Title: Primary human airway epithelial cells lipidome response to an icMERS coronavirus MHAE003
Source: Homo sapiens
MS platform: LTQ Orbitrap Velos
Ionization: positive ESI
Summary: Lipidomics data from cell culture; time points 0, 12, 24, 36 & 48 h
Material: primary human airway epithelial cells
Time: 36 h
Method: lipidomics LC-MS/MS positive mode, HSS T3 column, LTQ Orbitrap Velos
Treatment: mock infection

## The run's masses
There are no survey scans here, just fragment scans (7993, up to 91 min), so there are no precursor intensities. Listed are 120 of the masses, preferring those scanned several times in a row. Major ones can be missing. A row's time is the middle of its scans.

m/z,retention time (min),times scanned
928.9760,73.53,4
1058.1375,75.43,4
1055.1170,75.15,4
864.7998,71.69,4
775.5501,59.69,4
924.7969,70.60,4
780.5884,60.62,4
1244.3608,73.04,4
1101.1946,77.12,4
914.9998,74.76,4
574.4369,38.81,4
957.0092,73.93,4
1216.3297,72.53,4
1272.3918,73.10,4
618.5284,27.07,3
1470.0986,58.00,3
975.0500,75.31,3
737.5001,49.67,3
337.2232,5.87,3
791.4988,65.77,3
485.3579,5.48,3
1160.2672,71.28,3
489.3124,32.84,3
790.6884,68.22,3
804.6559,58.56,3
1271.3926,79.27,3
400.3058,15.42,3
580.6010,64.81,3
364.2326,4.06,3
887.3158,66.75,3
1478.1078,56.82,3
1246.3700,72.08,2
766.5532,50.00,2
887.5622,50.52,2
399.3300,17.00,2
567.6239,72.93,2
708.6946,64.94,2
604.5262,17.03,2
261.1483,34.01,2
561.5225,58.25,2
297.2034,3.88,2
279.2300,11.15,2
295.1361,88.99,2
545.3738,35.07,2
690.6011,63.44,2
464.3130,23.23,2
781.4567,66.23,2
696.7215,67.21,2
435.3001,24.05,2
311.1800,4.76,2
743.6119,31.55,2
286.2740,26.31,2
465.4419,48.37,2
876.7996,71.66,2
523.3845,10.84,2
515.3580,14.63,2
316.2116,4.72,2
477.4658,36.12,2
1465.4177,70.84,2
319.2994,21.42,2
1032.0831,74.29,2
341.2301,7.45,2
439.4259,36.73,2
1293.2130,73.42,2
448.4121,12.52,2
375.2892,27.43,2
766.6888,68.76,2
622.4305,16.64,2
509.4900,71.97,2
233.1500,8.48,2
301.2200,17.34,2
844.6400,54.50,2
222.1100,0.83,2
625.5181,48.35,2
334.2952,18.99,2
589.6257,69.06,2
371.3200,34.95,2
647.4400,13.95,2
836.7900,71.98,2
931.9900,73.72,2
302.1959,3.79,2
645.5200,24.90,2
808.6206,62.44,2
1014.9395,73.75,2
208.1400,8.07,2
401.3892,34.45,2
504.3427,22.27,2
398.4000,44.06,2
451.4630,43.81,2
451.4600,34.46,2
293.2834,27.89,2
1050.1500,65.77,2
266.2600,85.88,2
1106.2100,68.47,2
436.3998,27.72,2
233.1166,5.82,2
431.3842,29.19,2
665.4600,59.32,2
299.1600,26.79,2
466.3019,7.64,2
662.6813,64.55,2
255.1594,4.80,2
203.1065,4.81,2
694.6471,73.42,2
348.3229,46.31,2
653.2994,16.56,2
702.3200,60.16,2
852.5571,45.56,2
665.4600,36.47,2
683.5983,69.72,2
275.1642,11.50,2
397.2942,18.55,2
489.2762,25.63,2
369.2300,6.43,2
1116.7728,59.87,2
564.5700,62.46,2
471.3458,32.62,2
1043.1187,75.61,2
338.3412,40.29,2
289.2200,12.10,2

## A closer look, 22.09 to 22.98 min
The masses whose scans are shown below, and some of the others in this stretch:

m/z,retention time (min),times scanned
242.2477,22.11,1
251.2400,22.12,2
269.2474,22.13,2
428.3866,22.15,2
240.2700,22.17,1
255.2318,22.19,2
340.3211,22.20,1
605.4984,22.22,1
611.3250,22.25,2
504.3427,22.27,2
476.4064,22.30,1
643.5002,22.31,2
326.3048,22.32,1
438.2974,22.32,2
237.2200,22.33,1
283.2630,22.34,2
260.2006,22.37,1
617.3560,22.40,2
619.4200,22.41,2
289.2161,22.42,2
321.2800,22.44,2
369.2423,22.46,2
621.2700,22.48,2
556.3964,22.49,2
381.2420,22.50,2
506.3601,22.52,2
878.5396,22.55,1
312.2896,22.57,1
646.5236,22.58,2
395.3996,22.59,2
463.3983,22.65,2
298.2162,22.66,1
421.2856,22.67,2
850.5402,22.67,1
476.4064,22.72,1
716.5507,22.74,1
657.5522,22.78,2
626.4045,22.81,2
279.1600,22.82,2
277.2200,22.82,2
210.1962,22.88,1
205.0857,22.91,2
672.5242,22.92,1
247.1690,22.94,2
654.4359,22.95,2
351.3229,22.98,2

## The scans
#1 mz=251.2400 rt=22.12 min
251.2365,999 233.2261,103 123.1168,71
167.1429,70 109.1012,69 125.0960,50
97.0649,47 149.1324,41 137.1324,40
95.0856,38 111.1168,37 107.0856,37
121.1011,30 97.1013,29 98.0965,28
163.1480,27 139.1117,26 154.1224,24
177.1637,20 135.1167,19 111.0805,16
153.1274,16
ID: Unknown.

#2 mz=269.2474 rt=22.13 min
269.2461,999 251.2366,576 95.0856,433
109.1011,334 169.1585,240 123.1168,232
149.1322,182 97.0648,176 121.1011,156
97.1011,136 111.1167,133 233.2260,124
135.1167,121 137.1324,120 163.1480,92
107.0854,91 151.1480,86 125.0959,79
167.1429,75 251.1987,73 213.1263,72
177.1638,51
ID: Tentative composition C17H33O2+.
Annotated peaks:
- m/z 95.0856 C7H11+
- m/z 97.0648 C6H9O+
- m/z 97.1011 C7H13+
- m/z 107.0854 C8H11+
- m/z 109.1011 C8H13+
- m/z 111.1167 C8H15+
- m/z 121.1011 C9H13+
- m/z 123.1168 C9H15+
- m/z 125.0959 C8H13O+
- m/z 135.1167 C10H15+
- m/z 137.1324 C10H17+
- m/z 151.1480 C11H19+
- m/z 167.1429 C11H19O+
- m/z 169.1585 C11H21O+
- m/z 233.2260 C17H29+
- m/z 251.2366 C17H31O+
- m/z 269.2461 C17H33O2+ (precursor)

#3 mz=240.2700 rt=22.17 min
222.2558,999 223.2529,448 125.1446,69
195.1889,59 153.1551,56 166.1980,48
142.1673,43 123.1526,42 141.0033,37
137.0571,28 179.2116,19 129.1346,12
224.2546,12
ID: Tentative composition C16H34N+. A better scan would help confirm this.

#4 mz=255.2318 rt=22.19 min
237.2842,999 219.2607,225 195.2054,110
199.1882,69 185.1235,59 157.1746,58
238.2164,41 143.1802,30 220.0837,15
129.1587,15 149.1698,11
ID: The ion is C16H31O2+. A better scan would help confirm this. Much of the strong signal is not assigned to this ion.

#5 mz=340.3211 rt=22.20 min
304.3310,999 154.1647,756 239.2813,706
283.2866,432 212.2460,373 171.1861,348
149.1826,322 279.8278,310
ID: Tentative composition C21H42NO2+. A better scan would help confirm this. Much of the strong signal is not assigned to this ion.

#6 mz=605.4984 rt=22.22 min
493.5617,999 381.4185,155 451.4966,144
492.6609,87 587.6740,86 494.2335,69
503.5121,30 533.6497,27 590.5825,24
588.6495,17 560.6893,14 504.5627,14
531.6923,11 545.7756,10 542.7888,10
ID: Likely inorganic or metal-containing ion. A better scan would help confirm this.

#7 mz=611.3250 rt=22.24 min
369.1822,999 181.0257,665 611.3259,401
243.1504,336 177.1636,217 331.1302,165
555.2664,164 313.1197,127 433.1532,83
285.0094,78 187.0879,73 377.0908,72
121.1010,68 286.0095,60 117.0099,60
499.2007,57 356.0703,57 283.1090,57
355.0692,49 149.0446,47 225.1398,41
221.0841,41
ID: Precursor loses C4H8 to 555.2664. Low-mass fragments fit 121.1010 C9H13+.

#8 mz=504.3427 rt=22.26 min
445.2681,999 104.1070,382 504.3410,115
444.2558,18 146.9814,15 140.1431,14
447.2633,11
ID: Likely formula C24H52NO6P ([M+Na]+, ion C24H52NNaO6P+). Likely class: Glycerophospholipids.
Annotated peaks:
- m/z 104.1070 C5H14NO+
- m/z 445.2681 C21H43NaO6P+
- m/z 504.3410 C24H52NNaO6P+ (precursor)

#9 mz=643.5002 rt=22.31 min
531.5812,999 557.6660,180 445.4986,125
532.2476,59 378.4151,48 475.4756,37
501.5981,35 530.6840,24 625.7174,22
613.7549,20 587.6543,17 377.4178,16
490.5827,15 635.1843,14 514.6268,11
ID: Likely inorganic or metal-containing ion. A better scan would help confirm this.

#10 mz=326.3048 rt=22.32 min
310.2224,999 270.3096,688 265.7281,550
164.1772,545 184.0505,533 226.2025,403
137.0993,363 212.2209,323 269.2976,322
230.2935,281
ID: The ion is C20H40NO2+.

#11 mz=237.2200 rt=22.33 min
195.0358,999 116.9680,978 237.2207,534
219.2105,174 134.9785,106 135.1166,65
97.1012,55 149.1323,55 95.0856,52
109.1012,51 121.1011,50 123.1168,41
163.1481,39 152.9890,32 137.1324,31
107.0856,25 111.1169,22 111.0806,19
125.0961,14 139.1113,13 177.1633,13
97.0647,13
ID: The ion is C16H29O+. Much of the strong signal is not assigned to this ion.

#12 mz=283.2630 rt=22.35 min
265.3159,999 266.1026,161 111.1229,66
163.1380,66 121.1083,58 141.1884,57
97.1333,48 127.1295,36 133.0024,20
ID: Tentative composition C18H35O2+. Much of the strong signal is not assigned to this ion.

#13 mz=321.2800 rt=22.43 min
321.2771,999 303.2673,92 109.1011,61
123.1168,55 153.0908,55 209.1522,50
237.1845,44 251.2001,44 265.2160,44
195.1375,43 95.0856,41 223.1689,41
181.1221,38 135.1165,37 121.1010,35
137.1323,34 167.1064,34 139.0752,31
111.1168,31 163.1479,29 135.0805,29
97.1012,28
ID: Tentative composition C21H37O2+.
Annotated peaks:
- m/z 95.0856 C7H11+
- m/z 97.1012 C7H13+
- m/z 109.1011 C8H13+
- m/z 111.1168 C8H15+
- m/z 121.1010 C9H13+
- m/z 123.1168 C9H15+
- m/z 135.0805 C9H11O+
- m/z 135.1165 C10H15+
- m/z 137.1323 C10H17+
- m/z 139.0752 C8H11O2+
- m/z 153.0908 C9H13O2+
- m/z 163.1479 C12H19+
- m/z 167.1064 C10H15O2+
- m/z 181.1221 C11H17O2+
- m/z 195.1375 C12H19O2+
- m/z 209.1522 C13H21O2+
- m/z 223.1689 C14H23O2+
- m/z 237.1845 C15H25O2+
- m/z 251.2001 C16H27O2+
- m/z 265.2160 C17H29O2+
- m/z 303.2673 C21H35O+
- m/z 321.2771 C21H37O2+ (precursor)

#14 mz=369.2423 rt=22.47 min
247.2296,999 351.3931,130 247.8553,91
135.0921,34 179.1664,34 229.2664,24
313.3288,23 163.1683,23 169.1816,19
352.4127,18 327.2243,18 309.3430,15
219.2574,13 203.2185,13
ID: The ion is C24H33O3+. A better scan would help confirm this. Much of the strong signal is not assigned to this ion.

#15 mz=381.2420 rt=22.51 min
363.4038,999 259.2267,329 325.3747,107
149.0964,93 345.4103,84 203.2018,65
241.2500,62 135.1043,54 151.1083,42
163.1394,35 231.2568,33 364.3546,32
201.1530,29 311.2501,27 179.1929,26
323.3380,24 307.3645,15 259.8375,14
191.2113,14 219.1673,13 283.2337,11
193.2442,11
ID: Tentative composition C25H33O3+. A better scan would help confirm this. Much of the strong signal is not assigned to this ion.

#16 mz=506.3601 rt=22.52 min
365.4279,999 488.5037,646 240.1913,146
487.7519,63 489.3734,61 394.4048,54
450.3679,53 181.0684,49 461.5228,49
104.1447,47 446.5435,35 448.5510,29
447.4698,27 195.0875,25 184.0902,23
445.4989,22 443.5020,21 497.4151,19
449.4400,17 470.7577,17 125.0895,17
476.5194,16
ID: Tentative composition C26H53NO6P+.

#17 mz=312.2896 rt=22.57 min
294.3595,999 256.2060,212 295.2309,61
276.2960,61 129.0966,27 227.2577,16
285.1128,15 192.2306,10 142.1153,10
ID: Tentative composition C19H38NO2+. Much of the strong signal is not assigned to this ion.

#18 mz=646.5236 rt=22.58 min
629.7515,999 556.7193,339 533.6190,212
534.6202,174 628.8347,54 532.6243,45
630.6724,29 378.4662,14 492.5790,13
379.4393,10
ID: Likely inorganic or metal-containing ion. A better scan would help confirm this.

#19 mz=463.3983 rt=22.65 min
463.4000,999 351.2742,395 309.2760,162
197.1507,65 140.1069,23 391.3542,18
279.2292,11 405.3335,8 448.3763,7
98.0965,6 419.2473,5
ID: Formula candidates: C27H51N4O2+ 0.27.

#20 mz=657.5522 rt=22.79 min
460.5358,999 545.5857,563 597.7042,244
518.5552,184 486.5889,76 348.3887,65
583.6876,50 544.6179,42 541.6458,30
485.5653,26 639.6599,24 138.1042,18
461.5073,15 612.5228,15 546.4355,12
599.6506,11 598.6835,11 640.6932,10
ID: Likely inorganic or metal-containing ion.

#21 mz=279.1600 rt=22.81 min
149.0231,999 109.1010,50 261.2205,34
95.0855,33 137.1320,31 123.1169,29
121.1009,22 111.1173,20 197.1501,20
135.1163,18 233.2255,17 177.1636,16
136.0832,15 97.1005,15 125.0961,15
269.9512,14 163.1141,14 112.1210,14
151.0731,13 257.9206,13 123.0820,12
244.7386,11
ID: C16H22O4, [M+H]+: Dibutyl phthalate or an isomer (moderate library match). CCCCOC(=O)c1ccccc1C(=O)OCCCC. Belongs to Benzenoids / Benzene and substituted derivatives.
Annotated peaks:
- m/z 95.0855 C7H11+
- m/z 109.1010 C8H13+
- m/z 121.1009 C9H13+
- m/z 123.1169 C9H15+
- m/z 125.0961 C8H13O+
- m/z 135.1163 C10H15+
- m/z 137.1320 C10H17+
- m/z 149.0231 C8H5O3+

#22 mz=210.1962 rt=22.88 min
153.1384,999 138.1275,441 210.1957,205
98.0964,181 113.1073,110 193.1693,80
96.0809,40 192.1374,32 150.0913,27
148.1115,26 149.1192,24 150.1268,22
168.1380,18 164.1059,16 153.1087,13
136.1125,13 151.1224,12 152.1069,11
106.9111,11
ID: Likely formula C12H23N3 ([M+H]+, ion C12H24N3+).
Annotated peaks:
- m/z 98.0964 C6H12N+
- m/z 113.1073 C6H13N2+
- m/z 138.1275 C9H16N+
- m/z 153.1384 C9H17N2+
- m/z 193.1693 C12H21N2+
- m/z 210.1957 C12H24N3+ (precursor)

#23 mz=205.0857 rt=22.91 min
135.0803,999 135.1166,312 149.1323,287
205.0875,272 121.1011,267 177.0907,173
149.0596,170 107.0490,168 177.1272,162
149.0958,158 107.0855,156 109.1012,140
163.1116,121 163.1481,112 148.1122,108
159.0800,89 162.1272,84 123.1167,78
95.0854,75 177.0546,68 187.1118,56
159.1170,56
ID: The ion is C12H13O3+.
Annotated peaks:
- m/z 107.0490 C7H7O+
- m/z 107.0855 C8H11+
- m/z 121.1011 C9H13+
- m/z 135.0803 C9H11O+
- m/z 149.0596 C9H9O2+
- m/z 149.0958 C10H13O+
- m/z 159.0800 C11H11O+
- m/z 177.0546 C10H9O3+
- m/z 177.0907 C11H13O2+
- m/z 205.0875 C12H13O3+ (precursor)

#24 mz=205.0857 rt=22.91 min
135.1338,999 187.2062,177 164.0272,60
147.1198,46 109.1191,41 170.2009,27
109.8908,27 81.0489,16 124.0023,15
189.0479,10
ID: The ion is C12H13O3+. A better scan would help confirm this. Much of the strong signal is not assigned to this ion.

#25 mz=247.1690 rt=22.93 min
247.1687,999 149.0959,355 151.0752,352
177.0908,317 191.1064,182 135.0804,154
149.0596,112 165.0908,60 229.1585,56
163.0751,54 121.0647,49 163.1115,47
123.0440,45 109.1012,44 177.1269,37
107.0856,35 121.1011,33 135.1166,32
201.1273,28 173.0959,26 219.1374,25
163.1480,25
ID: The ion is C16H23O2+.
Annotated peaks:
- m/z 107.0856 C8H11+
- m/z 109.1012 C8H13+
- m/z 121.0647 C8H9O+
- m/z 121.1011 C9H13+
- m/z 123.0440 C7H7O2+
- m/z 135.0804 C9H11O+
- m/z 135.1166 C10H15+
- m/z 149.0596 C9H9O2+
- m/z 149.0959 C10H13O+
- m/z 151.0752 C9H11O2+
- m/z 163.0751 C10H11O2+
- m/z 163.1115 C11H15O+
- m/z 163.1480 C12H19+
- m/z 165.0908 C10H13O2+
- m/z 173.0959 C12H13O+
- m/z 177.0908 C11H13O2+
- m/z 177.1269 C12H17O+
- m/z 191.1064 C12H15O2+
- m/z 201.1273 C14H17O+
- m/z 219.1374 C14H19O2+
- m/z 229.1585 C16H21O+
- m/z 247.1687 C16H23O2+ (precursor)

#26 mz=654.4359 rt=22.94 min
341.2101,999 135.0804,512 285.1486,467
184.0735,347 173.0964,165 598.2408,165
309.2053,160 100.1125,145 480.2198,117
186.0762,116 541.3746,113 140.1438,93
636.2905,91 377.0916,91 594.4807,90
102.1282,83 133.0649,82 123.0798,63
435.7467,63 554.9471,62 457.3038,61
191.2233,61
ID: Low-mass fragments fit 140.1438 C9H18N+, 102.1282 C6H16N+, 100.1125 C6H14N+. Formula candidates: C39H60NO7+ 0.14.

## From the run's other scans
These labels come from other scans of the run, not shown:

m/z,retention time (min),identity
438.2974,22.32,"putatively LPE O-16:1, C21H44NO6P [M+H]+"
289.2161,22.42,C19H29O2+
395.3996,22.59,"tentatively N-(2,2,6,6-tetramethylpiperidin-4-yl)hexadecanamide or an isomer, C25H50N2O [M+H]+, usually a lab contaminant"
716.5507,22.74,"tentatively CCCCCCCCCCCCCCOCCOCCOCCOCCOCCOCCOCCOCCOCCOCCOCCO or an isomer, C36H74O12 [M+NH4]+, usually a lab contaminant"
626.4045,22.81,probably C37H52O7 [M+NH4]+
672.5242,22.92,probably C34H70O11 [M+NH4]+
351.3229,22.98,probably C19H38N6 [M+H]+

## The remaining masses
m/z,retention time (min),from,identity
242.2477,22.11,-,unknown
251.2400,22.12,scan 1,unknown
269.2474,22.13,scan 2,tentatively C17H33O2+
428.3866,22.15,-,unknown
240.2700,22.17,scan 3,tentatively C16H34N+
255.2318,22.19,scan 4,probably C16H31O2+ (the spectrum may be mixed)
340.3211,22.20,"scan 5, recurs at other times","tentatively C21H42NO2+ (the spectrum may be mixed) (perhaps background, or a peak's tail)"
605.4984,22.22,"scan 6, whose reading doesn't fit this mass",unknown
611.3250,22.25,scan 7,unknown
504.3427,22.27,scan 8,probably C24H52NO6P [M+Na]+
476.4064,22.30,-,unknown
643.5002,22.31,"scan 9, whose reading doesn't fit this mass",unknown
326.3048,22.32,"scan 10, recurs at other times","probably C20H40NO2+ (perhaps background, or a peak's tail)"
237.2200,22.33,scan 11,probably C16H29O+ (the spectrum may be mixed)
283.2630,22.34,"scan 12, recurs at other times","tentatively C18H35O2+ (the spectrum may be mixed) (perhaps background, or a peak's tail)"
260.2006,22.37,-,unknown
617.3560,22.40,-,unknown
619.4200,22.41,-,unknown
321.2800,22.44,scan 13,tentatively C21H37O2+
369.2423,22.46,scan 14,probably C24H33O3+ (the spectrum may be mixed)
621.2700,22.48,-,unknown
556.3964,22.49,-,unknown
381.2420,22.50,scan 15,tentatively C25H33O3+ (the spectrum may be mixed)
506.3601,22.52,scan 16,tentatively C26H53NO6P+
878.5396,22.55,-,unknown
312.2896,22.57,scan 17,tentatively C19H38NO2+ (the spectrum may be mixed)
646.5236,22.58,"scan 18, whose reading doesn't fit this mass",unknown
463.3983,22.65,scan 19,unknown
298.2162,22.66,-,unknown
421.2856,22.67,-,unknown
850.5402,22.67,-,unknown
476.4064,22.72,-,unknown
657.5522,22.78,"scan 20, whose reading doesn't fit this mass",unknown
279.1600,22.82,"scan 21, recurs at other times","tentatively Dibutyl phthalate or an isomer, C16H22O4 [M+H]+, usually a lab contaminant (perhaps background, or a peak's tail)"
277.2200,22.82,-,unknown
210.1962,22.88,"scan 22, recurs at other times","probably C12H23N3 [M+H]+ (perhaps background, or a peak's tail)"
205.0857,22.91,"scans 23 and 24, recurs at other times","C12H13O3+ (perhaps background, or a peak's tail)"
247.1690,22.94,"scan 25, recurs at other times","C16H23O2+ (perhaps background, or a peak's tail)"
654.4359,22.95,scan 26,unknown